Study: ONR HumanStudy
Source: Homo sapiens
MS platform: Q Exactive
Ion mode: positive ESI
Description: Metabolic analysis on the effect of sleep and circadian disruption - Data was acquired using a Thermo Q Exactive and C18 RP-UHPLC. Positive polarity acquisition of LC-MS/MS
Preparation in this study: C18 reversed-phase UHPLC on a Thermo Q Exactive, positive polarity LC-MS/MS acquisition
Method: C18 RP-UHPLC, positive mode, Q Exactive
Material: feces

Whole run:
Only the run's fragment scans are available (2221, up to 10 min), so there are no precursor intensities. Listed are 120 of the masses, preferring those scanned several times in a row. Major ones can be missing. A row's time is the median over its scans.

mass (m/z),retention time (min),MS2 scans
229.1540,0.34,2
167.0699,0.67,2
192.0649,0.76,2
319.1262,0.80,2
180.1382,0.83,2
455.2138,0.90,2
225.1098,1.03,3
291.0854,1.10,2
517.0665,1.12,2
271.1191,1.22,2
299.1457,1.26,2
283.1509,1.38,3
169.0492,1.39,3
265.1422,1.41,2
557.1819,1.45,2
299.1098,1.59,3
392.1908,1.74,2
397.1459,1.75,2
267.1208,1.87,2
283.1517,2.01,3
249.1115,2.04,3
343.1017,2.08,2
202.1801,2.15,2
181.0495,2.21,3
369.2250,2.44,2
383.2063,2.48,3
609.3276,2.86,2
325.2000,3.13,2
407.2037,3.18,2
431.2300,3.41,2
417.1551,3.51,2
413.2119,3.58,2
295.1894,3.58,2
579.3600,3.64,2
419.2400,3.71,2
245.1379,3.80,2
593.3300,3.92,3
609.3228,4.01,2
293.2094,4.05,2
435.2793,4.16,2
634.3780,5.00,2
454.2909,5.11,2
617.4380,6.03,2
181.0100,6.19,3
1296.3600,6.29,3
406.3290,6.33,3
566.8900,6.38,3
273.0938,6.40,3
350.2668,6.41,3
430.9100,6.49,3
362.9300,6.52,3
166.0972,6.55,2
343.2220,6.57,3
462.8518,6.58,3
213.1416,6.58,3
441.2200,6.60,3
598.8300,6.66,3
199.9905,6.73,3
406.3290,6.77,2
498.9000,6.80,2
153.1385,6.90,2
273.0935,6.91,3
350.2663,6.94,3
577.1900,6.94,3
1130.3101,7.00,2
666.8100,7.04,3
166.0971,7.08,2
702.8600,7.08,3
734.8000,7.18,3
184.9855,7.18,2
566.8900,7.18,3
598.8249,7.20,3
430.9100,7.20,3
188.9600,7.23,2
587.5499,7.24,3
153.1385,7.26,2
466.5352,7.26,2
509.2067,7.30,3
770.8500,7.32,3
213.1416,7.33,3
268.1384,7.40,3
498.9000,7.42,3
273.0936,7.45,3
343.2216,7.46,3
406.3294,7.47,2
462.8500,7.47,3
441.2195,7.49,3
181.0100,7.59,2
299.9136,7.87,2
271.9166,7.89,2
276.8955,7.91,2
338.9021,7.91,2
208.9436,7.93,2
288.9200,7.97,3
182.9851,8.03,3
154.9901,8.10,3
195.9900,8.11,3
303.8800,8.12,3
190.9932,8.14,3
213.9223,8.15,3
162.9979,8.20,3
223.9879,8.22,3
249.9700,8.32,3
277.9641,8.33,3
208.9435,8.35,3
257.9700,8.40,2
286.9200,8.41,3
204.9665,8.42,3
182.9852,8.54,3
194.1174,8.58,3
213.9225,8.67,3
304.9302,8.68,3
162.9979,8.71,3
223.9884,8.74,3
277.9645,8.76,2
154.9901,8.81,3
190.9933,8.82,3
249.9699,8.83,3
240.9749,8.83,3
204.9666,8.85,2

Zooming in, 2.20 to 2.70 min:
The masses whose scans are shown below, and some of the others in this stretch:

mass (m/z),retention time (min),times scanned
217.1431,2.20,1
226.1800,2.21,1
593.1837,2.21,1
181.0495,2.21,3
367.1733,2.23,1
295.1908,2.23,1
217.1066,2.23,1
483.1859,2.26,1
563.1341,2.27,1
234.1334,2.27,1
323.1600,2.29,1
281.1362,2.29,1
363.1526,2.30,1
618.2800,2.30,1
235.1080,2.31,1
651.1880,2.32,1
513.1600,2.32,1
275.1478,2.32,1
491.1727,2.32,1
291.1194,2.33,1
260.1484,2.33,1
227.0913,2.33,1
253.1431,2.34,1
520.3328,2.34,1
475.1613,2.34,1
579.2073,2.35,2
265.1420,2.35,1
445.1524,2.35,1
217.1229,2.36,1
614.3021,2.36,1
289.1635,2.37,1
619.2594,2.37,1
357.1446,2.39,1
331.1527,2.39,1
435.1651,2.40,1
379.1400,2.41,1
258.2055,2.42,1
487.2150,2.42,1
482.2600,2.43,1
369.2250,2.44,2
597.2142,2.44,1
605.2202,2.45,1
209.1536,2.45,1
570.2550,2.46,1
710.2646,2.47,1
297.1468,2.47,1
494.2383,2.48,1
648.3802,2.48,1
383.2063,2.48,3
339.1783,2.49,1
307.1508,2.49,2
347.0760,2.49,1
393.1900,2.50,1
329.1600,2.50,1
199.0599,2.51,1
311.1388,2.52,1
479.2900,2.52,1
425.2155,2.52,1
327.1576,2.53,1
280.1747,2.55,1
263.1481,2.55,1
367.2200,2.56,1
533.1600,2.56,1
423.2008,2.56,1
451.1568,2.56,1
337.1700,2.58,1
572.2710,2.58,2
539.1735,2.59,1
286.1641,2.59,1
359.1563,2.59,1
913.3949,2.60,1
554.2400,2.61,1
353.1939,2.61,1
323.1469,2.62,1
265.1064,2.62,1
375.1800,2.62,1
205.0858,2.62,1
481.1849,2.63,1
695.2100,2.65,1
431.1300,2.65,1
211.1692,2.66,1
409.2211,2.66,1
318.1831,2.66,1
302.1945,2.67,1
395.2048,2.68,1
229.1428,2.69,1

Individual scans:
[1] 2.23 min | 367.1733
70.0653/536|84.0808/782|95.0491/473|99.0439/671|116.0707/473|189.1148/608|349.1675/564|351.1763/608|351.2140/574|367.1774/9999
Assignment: By mass alone: 116.0707 C5H10NO2+, 84.0808 C5H10N+, 70.0653 C4H8N+. Formula: undetermined. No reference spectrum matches.

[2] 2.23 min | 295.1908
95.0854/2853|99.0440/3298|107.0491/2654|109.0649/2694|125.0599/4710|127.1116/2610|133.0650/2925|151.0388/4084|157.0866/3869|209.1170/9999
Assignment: By mass alone: 157.0866 C8H13O3+, 95.0854 C7H11+. Formula: undetermined. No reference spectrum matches.

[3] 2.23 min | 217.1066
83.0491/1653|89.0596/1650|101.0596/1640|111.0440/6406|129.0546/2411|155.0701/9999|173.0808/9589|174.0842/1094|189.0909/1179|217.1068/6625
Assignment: Composition C10H17O5+; not identified further. Confidence 0.99.
Assigned peaks:
83.0491 = C5H7O+
89.0596 = C4H9O2+
101.0596 = C5H9O2+
111.0440 = C6H7O2+
129.0546 = C6H9O3+
155.0701 = C8H11O3+
173.0808 = C8H13O4+
217.1068 = C10H17O5+ precursor

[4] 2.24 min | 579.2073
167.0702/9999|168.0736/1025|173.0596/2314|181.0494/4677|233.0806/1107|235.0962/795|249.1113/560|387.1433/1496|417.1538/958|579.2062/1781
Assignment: Composition C28H35O13+; not identified further. Confidence 1.00. Class: Lignan glycosides.
Assigned peaks:
167.0702 = C9H11O3+
173.0596 = C11H9O2+
181.0494 = C9H9O4+
233.0806 = C13H13O4+
235.0962 = C13H15O4+
249.1113 = C14H17O4+
387.1433 = C21H23O7+
417.1538 = C22H25O8+
579.2062 = C28H35O13+ precursor
Candidates for C28H36O14 [M+H-H2O]+, with the chance of each:
COc1cc(C2OCC3(OC4OC(CO)C(O)C(O)C4O)C(c4cc(OC)c(O)c(OC)c4)OCC23)cc(OC)c1O, p=15%
not listed, p=85%

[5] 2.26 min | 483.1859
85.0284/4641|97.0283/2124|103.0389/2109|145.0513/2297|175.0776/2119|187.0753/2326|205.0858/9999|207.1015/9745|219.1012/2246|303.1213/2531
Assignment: Losses from the precursor: C6H12O6 to 303.1213. By mass alone: 103.0389 C4H7O3+, 85.0284 C4H5O2+. Formula: undetermined. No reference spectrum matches.

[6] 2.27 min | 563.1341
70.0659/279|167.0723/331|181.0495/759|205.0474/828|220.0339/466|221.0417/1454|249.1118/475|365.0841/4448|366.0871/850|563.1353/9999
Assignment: [M+Na]+ of C24H28O14; a weak lead is COc1cc(C(=O)OCC2OC(Oc3c(OC)cc(C(=O)O)cc3OC)C(O)C(O)C2O)cc(OC)c1O or something close to it. Confidence 0.52.
Assigned peaks:
181.0495 = C9H9O4+
205.0474 = C9H10NaO4+
220.0339 = C9H9NaO5+•
221.0417 = C9H10NaO5+
249.1118 = C14H17O4+
563.1353 = C24H28NaO14+ precursor
Candidates for C24H28O14 [M+Na]+, with the chance of each:
COc1cc(C(=O)OCC2OC(Oc3c(OC)cc(C(=O)O)cc3OC)C(O)C(O)C2O)cc(OC)c1O, p=38%
COc1cc(C(=O)OCC2OC(OC(=O)c3cc(OC)c(O)c(OC)c3)C(O)C(O)C2O)cc(OC)c1O, p=21%
not listed, p=41%

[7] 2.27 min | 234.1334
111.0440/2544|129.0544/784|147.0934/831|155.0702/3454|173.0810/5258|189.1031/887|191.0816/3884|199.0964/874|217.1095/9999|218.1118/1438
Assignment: Composition C10H20NO5+; not identified further.

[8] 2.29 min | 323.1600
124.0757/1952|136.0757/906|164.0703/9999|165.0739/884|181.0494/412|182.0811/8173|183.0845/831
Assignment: Ion formula probably C16H23N2O5+. Confidence 0.51.
Assigned peaks:
124.0757 = C7H10NO+
136.0757 = C8H10NO+
164.0703 = C9H10NO2+
181.0494 = C9H9O4+
182.0811 = C9H12NO3+

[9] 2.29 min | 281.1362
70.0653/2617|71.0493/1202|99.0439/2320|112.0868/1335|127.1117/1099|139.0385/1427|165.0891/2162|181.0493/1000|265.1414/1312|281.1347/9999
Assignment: By mass alone: 70.0653 C4H8N+. Formula: undetermined. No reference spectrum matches.

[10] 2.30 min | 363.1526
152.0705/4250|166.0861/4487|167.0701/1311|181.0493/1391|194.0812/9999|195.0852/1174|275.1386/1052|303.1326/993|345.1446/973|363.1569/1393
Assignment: Ion formula probably C18H23N2O6+. Confidence 0.50.
Assigned peaks:
152.0705 = C8H10NO2+
166.0861 = C9H12NO2+
167.0701 = C9H11O3+
181.0493 = C9H9O4+
194.0812 = C10H12NO3+
275.1386 = C15H19N2O3+
303.1326 = C16H19N2O4+
345.1446 = C18H21N2O5+
363.1569 = C18H23N2O6+ precursor

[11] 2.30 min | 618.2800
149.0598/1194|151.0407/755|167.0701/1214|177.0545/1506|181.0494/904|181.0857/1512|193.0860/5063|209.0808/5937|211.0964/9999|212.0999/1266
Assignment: Ion C28H44NO14+, likely [M+NH4]+ of C28H40O14; structure open. Confidence 0.95. Class: Lignan glycosides.
Assigned peaks:
149.0598 = C9H9O2+
167.0701 = C9H11O3+
177.0545 = C10H9O3+
181.0494 = C9H9O4+
181.0857 = C10H13O3+
193.0860 = C11H13O3+
209.0808 = C11H13O4+
211.0964 = C11H15O4+
Candidates for C28H40O14 [M+NH4]+, with the chance of each:
COc1cc(C(OC2OC(CO)C(O)C(O)C2O)C(CO)Oc2c(OC)cc(CCCO)cc2OC)cc(OC)c1O (in silico), p=6%
COc1cc(CCCO)cc(OC)c1OC(CO)C(O)c1cc(OC)c(OC2OC(CO)C(O)C(O)C2O)c(OC)c1 (in silico), p=4%
COc1cc(C(O)C(COC2OC(CO)C(O)C(O)C2O)Oc2c(OC)cc(CCCO)cc2OC)cc(OC)c1O (in silico), p=3%
not listed, p=87%

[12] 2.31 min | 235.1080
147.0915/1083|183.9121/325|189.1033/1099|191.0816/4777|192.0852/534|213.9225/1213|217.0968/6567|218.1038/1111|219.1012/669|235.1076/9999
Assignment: Ion C12H15N2O3+, likely [M+H]+ of C12H14N2O3; structure open. Confidence 0.81.
Assigned peaks:
147.0915 = C9H11N2+
189.1033 = C11H13N2O+
191.0816 = C10H11N2O2+
217.0968 = C12H13N2O2+
218.1038 = C12H14N2O2+•
235.1076 = C12H15N2O3+ precursor

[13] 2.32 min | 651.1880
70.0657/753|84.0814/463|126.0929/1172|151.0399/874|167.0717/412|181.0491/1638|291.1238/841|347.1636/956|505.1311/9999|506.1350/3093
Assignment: Ion C28H36NaO16+, likely [M+Na]+ of C28H36O16; structure open. Confidence 0.92. Class: Tannins.
Assigned peaks:
151.0399 = C8H7O3+
181.0491 = C9H9O4+
291.1238 = C16H19O5+
505.1311 = C22H26NaO12+
Candidates for C28H36O16 [M+Na]+, with the chance of each:
COc1cc(OC2OC(COC(=O)c3cc(OC)c(OC4OC(C)C(O)C(O)C4O)c(OC)c3)C(O)C(O)C2O)ccc1O, p=8%
COc1cc(OC2OC(COC(=O)c3cc(OC)c(O)c(OC)c3)C(O)C(O)C2O)ccc1OC1OC(C)C(O)C(O)C1O (in silico), p=5%
COc1cc(O)ccc1OC1OC(COC(=O)c2cc(OC)c(OC3OC(C)C(O)C(O)C3O)c(OC)c2)C(O)C(O)C1O (in silico), p=4%
not listed, p=83%

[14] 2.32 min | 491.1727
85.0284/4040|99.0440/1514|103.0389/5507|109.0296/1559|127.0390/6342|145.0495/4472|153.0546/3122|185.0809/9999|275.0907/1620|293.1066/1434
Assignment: Ion C21H31O13+, likely [M+H]+ of C21H30O13; structure open. Confidence 0.98.
Assigned peaks:
85.0284 = C4H5O2+
99.0440 = C5H7O2+
103.0389 = C4H7O3+
109.0296 = C6H5O2+
127.0390 = C6H7O3+
145.0495 = C6H9O4+
153.0546 = C8H9O3+
185.0809 = C9H13O4+
Candidates for C21H30O13 [M+H]+, with the chance of each:
COc1cc(OC2OC(COC(=O)CC(C)(O)CC(=O)O)C(O)C(O)C2O)cc(OC)c1OC (in silico), p=21%
not listed, p=79%

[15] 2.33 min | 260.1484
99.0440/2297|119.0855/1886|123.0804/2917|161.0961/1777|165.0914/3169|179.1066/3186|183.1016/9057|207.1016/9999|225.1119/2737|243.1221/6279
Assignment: Ion C12H22NO5+, likely [M+NH4]+ of C12H18O5; structure open. Confidence 0.96.
Assigned peaks:
99.0440 = C5H7O2+
119.0855 = C9H11+
161.0961 = C11H13O+
165.0914 = C10H13O2+
179.1066 = C11H15O2+
183.1016 = C10H15O3+
207.1016 = C12H15O3+
225.1119 = C12H17O4+
243.1221 = C12H19O5+
Candidates for C12H18O5 [M+NH4]+, with the chance of each:
O=C(O)CC1CCC2OC3CC2(CCC3O)O1, p=9%
8-hydroxy-2,7-dimethyldeca-2,4-dienedioic acid, CC(=CC=CCC(C)C(O)CC(=O)O)C(=O)O, p=4%
not listed, p=87%

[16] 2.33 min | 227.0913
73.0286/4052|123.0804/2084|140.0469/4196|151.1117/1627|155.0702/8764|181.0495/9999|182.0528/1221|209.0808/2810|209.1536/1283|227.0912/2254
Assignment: Ion C11H15O5+, likely [M+H]+ of C11H14O5; structure open. Confidence 0.97. Class: Organooxygen compounds.
Assigned peaks:
73.0286 = C3H5O2+
140.0469 = C7H8O3+•
155.0702 = C8H11O3+
181.0495 = C9H9O4+
209.0808 = C11H13O4+
227.0912 = C11H15O5+ precursor
Candidates for C11H14O5 [M+H]+, with the chance of each:
COc1cc(C(=O)CCO)cc(OC)c1O, p=26%
COc1cc(C(=O)CCO)cc(CO)c1O, p=3%
not listed, p=71%

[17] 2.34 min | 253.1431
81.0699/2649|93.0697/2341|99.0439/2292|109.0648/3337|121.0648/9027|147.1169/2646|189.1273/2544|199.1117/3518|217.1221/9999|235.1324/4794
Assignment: Composition C14H21O4+; not identified further. Confidence 1.00.
Assigned peaks:
81.0699 = C6H9+
93.0697 = C7H9+
99.0439 = C5H7O2+
109.0648 = C7H9O+
121.0648 = C8H9O+
147.1169 = C11H15+
189.1273 = C13H17O+
199.1117 = C14H15O+
217.1221 = C14H17O2+
235.1324 = C14H19O3+

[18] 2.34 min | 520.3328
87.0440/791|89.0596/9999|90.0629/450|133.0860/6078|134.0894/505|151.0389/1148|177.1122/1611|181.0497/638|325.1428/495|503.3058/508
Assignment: Level 3: C22H46O12 | [M+NH4]+ | undecaethylene glycol or isomer | C(COCCO)OCCOCCOCCOCCOCCOCCOCCOCCOCCO.
Assigned peaks:
87.0440 = C4H7O2+
89.0596 = C4H9O2+
133.0860 = C6H13O3+
177.1122 = C8H17O4+
503.3058 = C22H47O12+

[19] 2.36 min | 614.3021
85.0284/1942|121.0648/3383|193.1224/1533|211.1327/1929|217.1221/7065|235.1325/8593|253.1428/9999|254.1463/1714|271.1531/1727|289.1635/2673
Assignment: Ion C26H48NO15+, likely [M+NH4]+ of C26H44O15; structure open. Confidence 0.99. Class: Fatty Acyls.
Assigned peaks:
85.0284 = C4H5O2+
121.0648 = C8H9O+
193.1224 = C12H17O2+
211.1327 = C12H19O3+
217.1221 = C14H17O2+
235.1325 = C14H19O3+
253.1428 = C14H21O4+
271.1531 = C14H23O5+
289.1635 = C14H25O6+

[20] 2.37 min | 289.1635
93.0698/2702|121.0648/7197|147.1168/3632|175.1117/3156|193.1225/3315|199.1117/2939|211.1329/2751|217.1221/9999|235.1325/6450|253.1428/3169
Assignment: Ion C14H25O6+, likely [M+H]+ of C14H24O6; structure open. Confidence 0.99.
Assigned peaks:
93.0698 = C7H9+
121.0648 = C8H9O+
147.1168 = C11H15+
175.1117 = C12H15O+
193.1225 = C12H17O2+
199.1117 = C14H15O+
211.1329 = C12H19O3+
217.1221 = C14H17O2+
235.1325 = C14H19O3+
253.1428 = C14H21O4+
Candidates for C14H24O6 [M+H]+, with the chance of each:
3,10-dihydroxy-4,9-dimethyldodec-6-enedioic acid, CC(CC=CCC(C)C(O)CC(=O)O)C(O)CC(=O)O, p=30%
not listed, p=70%

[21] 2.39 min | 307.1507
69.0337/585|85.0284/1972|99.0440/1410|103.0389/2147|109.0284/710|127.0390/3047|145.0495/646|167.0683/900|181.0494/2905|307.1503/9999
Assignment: Ion C15H24NaO5+, likely [M+Na]+ of C15H24O5; structure open. Confidence 0.90.
Assigned peaks:
69.0337 = C4H5O+
85.0284 = C4H5O2+
99.0440 = C5H7O2+
103.0389 = C4H7O3+
109.0284 = C6H5O2+
127.0390 = C6H7O3+
145.0495 = C6H9O4+
167.0683 = C7H12NaO3+
181.0494 = C9H9O4+
307.1503 = C15H24NaO5+ precursor

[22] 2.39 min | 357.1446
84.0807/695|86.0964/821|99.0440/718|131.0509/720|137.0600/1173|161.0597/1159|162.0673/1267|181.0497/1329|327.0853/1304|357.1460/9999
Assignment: Ion formula probably C19H21N2O5+. Confidence 0.57.
Assigned peaks:
84.0807 = C5H10N+
86.0964 = C5H12N+
99.0440 = C5H7O2+
137.0600 = C8H9O2+
161.0597 = C10H9O2+
162.0673 = C10H10O2+•
181.0497 = C9H9O4+
357.1460 = C19H21N2O5+ precursor

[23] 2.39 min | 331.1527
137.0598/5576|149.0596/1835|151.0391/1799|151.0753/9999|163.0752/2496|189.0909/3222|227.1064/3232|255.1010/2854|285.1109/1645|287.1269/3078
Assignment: Ion C19H23O5+, likely [M+H]+ of C19H22O5; structure open. Confidence 0.97.
Assigned peaks:
137.0598 = C8H9O2+
149.0596 = C9H9O2+
151.0391 = C8H7O3+
151.0753 = C9H11O2+
163.0752 = C10H11O2+
189.0909 = C12H13O2+
227.1064 = C15H15O2+
255.1010 = C16H15O3+
285.1109 = C17H17O4+
287.1269 = C17H19O4+

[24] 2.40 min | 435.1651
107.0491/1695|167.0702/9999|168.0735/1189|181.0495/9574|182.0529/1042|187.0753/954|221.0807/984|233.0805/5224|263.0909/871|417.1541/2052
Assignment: Ion C22H27O9+, likely [M+H]+ of C22H26O9; structure open. Confidence 0.99. Class: Furanoid lignans.
Assigned peaks:
107.0491 = C7H7O+
167.0702 = C9H11O3+
181.0495 = C9H9O4+
187.0753 = C12H11O2+
221.0807 = C12H13O4+
233.0805 = C13H13O4+
263.0909 = C14H15O5+
417.1541 = C22H25O8+
Candidates for C22H26O9 [M+H]+, with the chance of each:
Ciwujiatone, COc1cc(C(=O)C2COC(c3cc(OC)c(O)c(OC)c3)C2CO)cc(OC)c1O, p=45%
COc1cc(C2OCC3C2COC3(O)c2cc(OC)c(O)c(OC)c2)cc(OC)c1O (in silico), p=3%
not listed, p=52%

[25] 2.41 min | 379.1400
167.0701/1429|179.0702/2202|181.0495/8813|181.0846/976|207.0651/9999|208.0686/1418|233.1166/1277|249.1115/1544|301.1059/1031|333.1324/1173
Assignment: Ion C19H23O8+, likely [M+H]+ of C19H22O8; structure open. Confidence 0.94.
Assigned peaks:
167.0701 = C9H11O3+
179.0702 = C10H11O3+
181.0495 = C9H9O4+
181.0846 = C10H13O3+
207.0651 = C11H11O4+
233.1166 = C14H17O3+
249.1115 = C14H17O4+
301.1059 = C17H17O5+
333.1324 = C18H21O6+
Candidates for C19H22O8 [M+H]+, with the chance of each:
COc1cc(C(=O)C(CO)c2cc(OC)c(O)c(OC)c2)cc(OC)c1O, p=18%
COc1cc(C(=O)C(CO)Oc2c(OC)cccc2OC)cc(OC)c1O, p=7%
not listed, p=75%

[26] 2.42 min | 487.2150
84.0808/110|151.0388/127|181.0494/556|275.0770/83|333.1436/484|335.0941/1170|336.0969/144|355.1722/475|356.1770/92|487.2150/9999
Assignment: Ion C21H36NaO11+, likely [M+Na]+ of C21H36O11; structure open. Confidence 0.95.
Assigned peaks:
151.0388 = C8H7O3+
181.0494 = C9H9O4+
275.0770 = C11H15O8+
335.0941 = C11H20NaO10+
355.1722 = C16H28NaO7+
487.2150 = C21H36NaO11+ precursor

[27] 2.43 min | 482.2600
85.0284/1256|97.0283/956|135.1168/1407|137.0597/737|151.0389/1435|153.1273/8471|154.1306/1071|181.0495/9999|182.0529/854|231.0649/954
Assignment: Elutes with scan 26, and together they fit one molecule, C21H36O11, as [M+Na]+ there and [M+NH4]+ here. So this ion is probably C21H40NO11+.
Assigned peaks:
85.0284 = C4H5O2+
97.0283 = C5H5O2+
135.1168 = C10H15+
137.0597 = C8H9O2+
151.0389 = C8H7O3+
153.1273 = C10H17O+
181.0495 = C9H9O4+
231.0649 = C13H11O4+

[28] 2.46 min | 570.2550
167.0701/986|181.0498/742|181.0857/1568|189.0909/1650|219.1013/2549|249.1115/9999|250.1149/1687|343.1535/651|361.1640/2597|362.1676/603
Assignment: Ion C27H40NO12+, likely [M+NH4]+ of C27H36O12; structure open. Confidence 0.99.
Assigned peaks:
167.0701 = C9H11O3+
181.0498 = C9H9O4+
181.0857 = C10H13O3+
189.0909 = C12H13O2+
219.1013 = C13H15O3+
249.1115 = C14H17O4+
343.1535 = C20H23O5+
361.1640 = C20H25O6+

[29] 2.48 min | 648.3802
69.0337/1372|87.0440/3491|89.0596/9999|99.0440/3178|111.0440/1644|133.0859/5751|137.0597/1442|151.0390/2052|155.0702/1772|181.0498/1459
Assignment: Ion C28H58NO15+, likely [M+NH4]+ of C28H54O15; structure open. Confidence 0.93.
Assigned peaks:
69.0337 = C4H5O+
87.0440 = C4H7O2+
89.0596 = C4H9O2+
99.0440 = C5H7O2+
111.0440 = C6H7O2+
133.0859 = C6H13O3+
137.0597 = C8H9O2+
151.0390 = C8H7O3+
155.0702 = C8H11O3+
181.0498 = C9H9O4+
Candidates for C28H54O15 [M+NH4]+, with the chance of each:
OCCOCCOCCOCCOCCOCCOC1COC2C(OCCOCCOCCOCCOCCO)COC12 (in silico), p=14%
not listed, p=86%

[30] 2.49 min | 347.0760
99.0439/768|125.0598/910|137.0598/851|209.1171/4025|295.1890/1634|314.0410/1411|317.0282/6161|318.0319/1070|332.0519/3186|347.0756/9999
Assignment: Ion C17H15O8+, likely [M+H]+ of C17H14O8; structure open. Confidence 0.99.
Assigned peaks:
99.0439 = C5H7O2+
125.0598 = C7H9O2+
137.0598 = C8H9O2+
314.0410 = C16H10O7+•
317.0282 = C15H9O8+
332.0519 = C16H12O8+•
347.0756 = C17H15O8+ precursor

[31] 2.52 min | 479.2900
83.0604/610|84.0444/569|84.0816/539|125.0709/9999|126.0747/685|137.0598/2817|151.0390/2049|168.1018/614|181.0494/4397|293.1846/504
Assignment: By mass alone: 84.0816 C5H10N+, 84.0444 C4H6NO+, 83.0604 C4H7N2+. Tentative formulas, best first: C29H39N2O4+, score 0.34. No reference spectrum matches.

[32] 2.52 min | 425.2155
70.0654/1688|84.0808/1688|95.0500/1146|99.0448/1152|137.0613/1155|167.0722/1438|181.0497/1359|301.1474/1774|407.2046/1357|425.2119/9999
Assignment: Losses from the precursor: H2O to 407.2046. By mass alone: 99.0448 C5H7O2+, 95.0500 C6H7O+, 84.0808 C5H10N+, 70.0654 C4H8N+. Formula: undetermined. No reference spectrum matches.

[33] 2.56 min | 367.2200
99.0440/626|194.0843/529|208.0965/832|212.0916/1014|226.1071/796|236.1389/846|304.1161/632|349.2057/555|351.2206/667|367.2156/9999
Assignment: Tentative formulas, best first: C19H31N2O5+, score 0.15. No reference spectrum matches.

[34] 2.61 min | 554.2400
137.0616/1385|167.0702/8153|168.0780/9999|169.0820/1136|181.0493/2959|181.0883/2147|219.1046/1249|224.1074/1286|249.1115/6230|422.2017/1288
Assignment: Formula: undetermined. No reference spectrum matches.

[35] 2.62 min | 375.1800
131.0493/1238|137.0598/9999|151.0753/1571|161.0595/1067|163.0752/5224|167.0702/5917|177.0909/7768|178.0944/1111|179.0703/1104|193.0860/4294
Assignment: Composition C21H27O6+; not identified further. Confidence 1.00.
Assigned peaks:
131.0493 = C9H7O+
137.0598 = C8H9O2+
151.0753 = C9H11O2+
161.0595 = C10H9O2+
163.0752 = C10H11O2+
167.0702 = C9H11O3+
177.0909 = C11H13O2+
179.0703 = C10H11O3+
193.0860 = C11H13O3+
Candidates, with the chance of each:
COc1cc(CC(CO)C(CO)Cc2cc(OC)c(O)c(OC)c2)ccc1O as [M+H-H2O]+, p=18%
COc1cc(CC2COCC2Cc2cc(OC)c(O)c(OC)c2)ccc1O as [M+H]+ (in silico), p=4%
not listed, p=78%

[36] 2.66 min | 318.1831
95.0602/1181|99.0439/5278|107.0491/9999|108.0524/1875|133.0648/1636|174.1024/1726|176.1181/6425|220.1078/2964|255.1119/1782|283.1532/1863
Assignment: By mass alone: 95.0602 C5H7N2+. Tentative formulas, best first: C17H24N3O3+, score 0.11. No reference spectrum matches.

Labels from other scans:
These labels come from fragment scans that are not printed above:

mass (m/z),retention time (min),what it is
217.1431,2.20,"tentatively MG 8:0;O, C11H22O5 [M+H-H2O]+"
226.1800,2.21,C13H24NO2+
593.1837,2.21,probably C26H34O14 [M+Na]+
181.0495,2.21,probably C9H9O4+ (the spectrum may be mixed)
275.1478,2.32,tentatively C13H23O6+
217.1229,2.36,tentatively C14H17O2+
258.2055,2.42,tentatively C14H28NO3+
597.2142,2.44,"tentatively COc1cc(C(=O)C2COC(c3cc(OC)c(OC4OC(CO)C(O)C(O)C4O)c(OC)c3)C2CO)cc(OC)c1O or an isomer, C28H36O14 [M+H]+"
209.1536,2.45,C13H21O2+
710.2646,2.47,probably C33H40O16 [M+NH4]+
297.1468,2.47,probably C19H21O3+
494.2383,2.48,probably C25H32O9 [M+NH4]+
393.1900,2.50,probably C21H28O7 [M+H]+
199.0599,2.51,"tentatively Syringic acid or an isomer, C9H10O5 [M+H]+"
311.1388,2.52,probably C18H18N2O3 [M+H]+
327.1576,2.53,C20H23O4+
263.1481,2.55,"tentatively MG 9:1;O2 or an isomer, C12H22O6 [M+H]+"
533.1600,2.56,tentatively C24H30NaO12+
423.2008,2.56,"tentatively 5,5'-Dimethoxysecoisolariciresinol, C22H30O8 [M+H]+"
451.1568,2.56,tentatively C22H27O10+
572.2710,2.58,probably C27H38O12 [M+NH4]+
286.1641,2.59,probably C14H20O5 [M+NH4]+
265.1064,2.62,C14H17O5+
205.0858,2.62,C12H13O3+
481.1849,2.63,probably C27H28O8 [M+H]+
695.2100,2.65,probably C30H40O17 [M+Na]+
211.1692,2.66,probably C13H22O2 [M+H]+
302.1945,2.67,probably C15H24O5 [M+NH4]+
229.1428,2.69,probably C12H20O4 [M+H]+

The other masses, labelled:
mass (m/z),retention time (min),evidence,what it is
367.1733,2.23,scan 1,not assigned
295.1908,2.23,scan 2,not assigned
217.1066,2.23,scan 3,C10H17O5+
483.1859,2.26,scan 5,not assigned
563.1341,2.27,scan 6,"tentatively COc1cc(C(=O)OCC2OC(Oc3c(OC)cc(C(=O)O)cc3OC)C(O)C(O)C2O)cc(OC)c1O or an isomer, C24H28O14 [M+Na]+"
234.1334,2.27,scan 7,probably C10H20NO5+
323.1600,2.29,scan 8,tentatively C16H23N2O5+
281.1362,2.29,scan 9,not assigned
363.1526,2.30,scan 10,tentatively C18H23N2O6+
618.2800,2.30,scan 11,probably C28H40O14 [M+NH4]+
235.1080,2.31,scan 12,probably C12H14N2O3 [M+H]+
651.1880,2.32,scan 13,probably C28H36O16 [M+Na]+
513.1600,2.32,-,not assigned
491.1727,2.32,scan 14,probably C21H30O13 [M+H]+
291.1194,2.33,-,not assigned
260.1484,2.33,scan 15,probably C12H18O5 [M+NH4]+
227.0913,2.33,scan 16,probably C11H14O5 [M+H]+
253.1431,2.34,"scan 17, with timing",probably [M+H-2H2O]+ of the molecule that gives 289.1635 (C14H24O6)
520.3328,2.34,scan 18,"tentatively undecaethylene glycol or an isomer, C22H46O12 [M+NH4]+, usually a lab contaminant"
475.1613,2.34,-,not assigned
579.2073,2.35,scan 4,C28H35O13+
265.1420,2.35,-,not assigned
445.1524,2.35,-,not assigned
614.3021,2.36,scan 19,probably C26H44O15 [M+NH4]+
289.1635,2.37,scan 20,probably C14H24O6 [M+H]+
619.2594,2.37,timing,probably [M+Na]+ of the molecule that gives 614.3021 (C26H44O15)
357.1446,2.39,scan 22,tentatively C19H21N2O5+
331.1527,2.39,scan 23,probably C19H22O5 [M+H]+
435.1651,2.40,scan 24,probably C22H26O9 [M+H]+
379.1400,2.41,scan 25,probably C19H22O8 [M+H]+
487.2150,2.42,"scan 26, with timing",probably [M+Na]+ of the molecule that gives 482.2600 (C21H36O11)
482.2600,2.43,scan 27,probably C21H36O11 [M+NH4]+
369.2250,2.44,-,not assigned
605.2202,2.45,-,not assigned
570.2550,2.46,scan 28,probably C27H36O12 [M+NH4]+
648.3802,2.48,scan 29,probably C28H54O15 [M+NH4]+
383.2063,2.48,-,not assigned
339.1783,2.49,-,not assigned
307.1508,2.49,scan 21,probably C15H24O5 [M+Na]+
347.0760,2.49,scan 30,probably C17H14O8 [M+H]+
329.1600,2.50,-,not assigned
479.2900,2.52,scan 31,not assigned
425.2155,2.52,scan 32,not assigned
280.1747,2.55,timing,probably [M+NH4]+ of the molecule that gives 263.1481 (tentatively MG 9:1;O2 or an isomer)
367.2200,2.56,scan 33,not assigned
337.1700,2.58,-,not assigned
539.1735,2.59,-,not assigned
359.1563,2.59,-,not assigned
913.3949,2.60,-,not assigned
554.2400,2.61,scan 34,not assigned
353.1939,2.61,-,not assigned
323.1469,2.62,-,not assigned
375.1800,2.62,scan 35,C21H27O6+
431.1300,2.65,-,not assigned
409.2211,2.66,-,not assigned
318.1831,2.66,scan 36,not assigned
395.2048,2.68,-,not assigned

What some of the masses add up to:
- At 2.36 min, 2 masses probably come from one molecule, C26H44O15: 614.3021 [M+NH4]+ and 619.2594 [M+Na]+.
- At 2.37 min, 2 masses probably come from one molecule, C14H24O6: 289.1635 [M+H]+ and 253.1431 [M+H-2H2O]+.
- At 2.43 min, 2 masses probably come from one molecule, C21H36O11: 482.2600 [M+NH4]+ and 487.2150 [M+Na]+.
- At 2.55 min, 2 masses probably come from one molecule, tentatively MG 9:1;O2 or an isomer (C12H22O6): 263.1481 [M+H]+ and 280.1747 [M+NH4]+.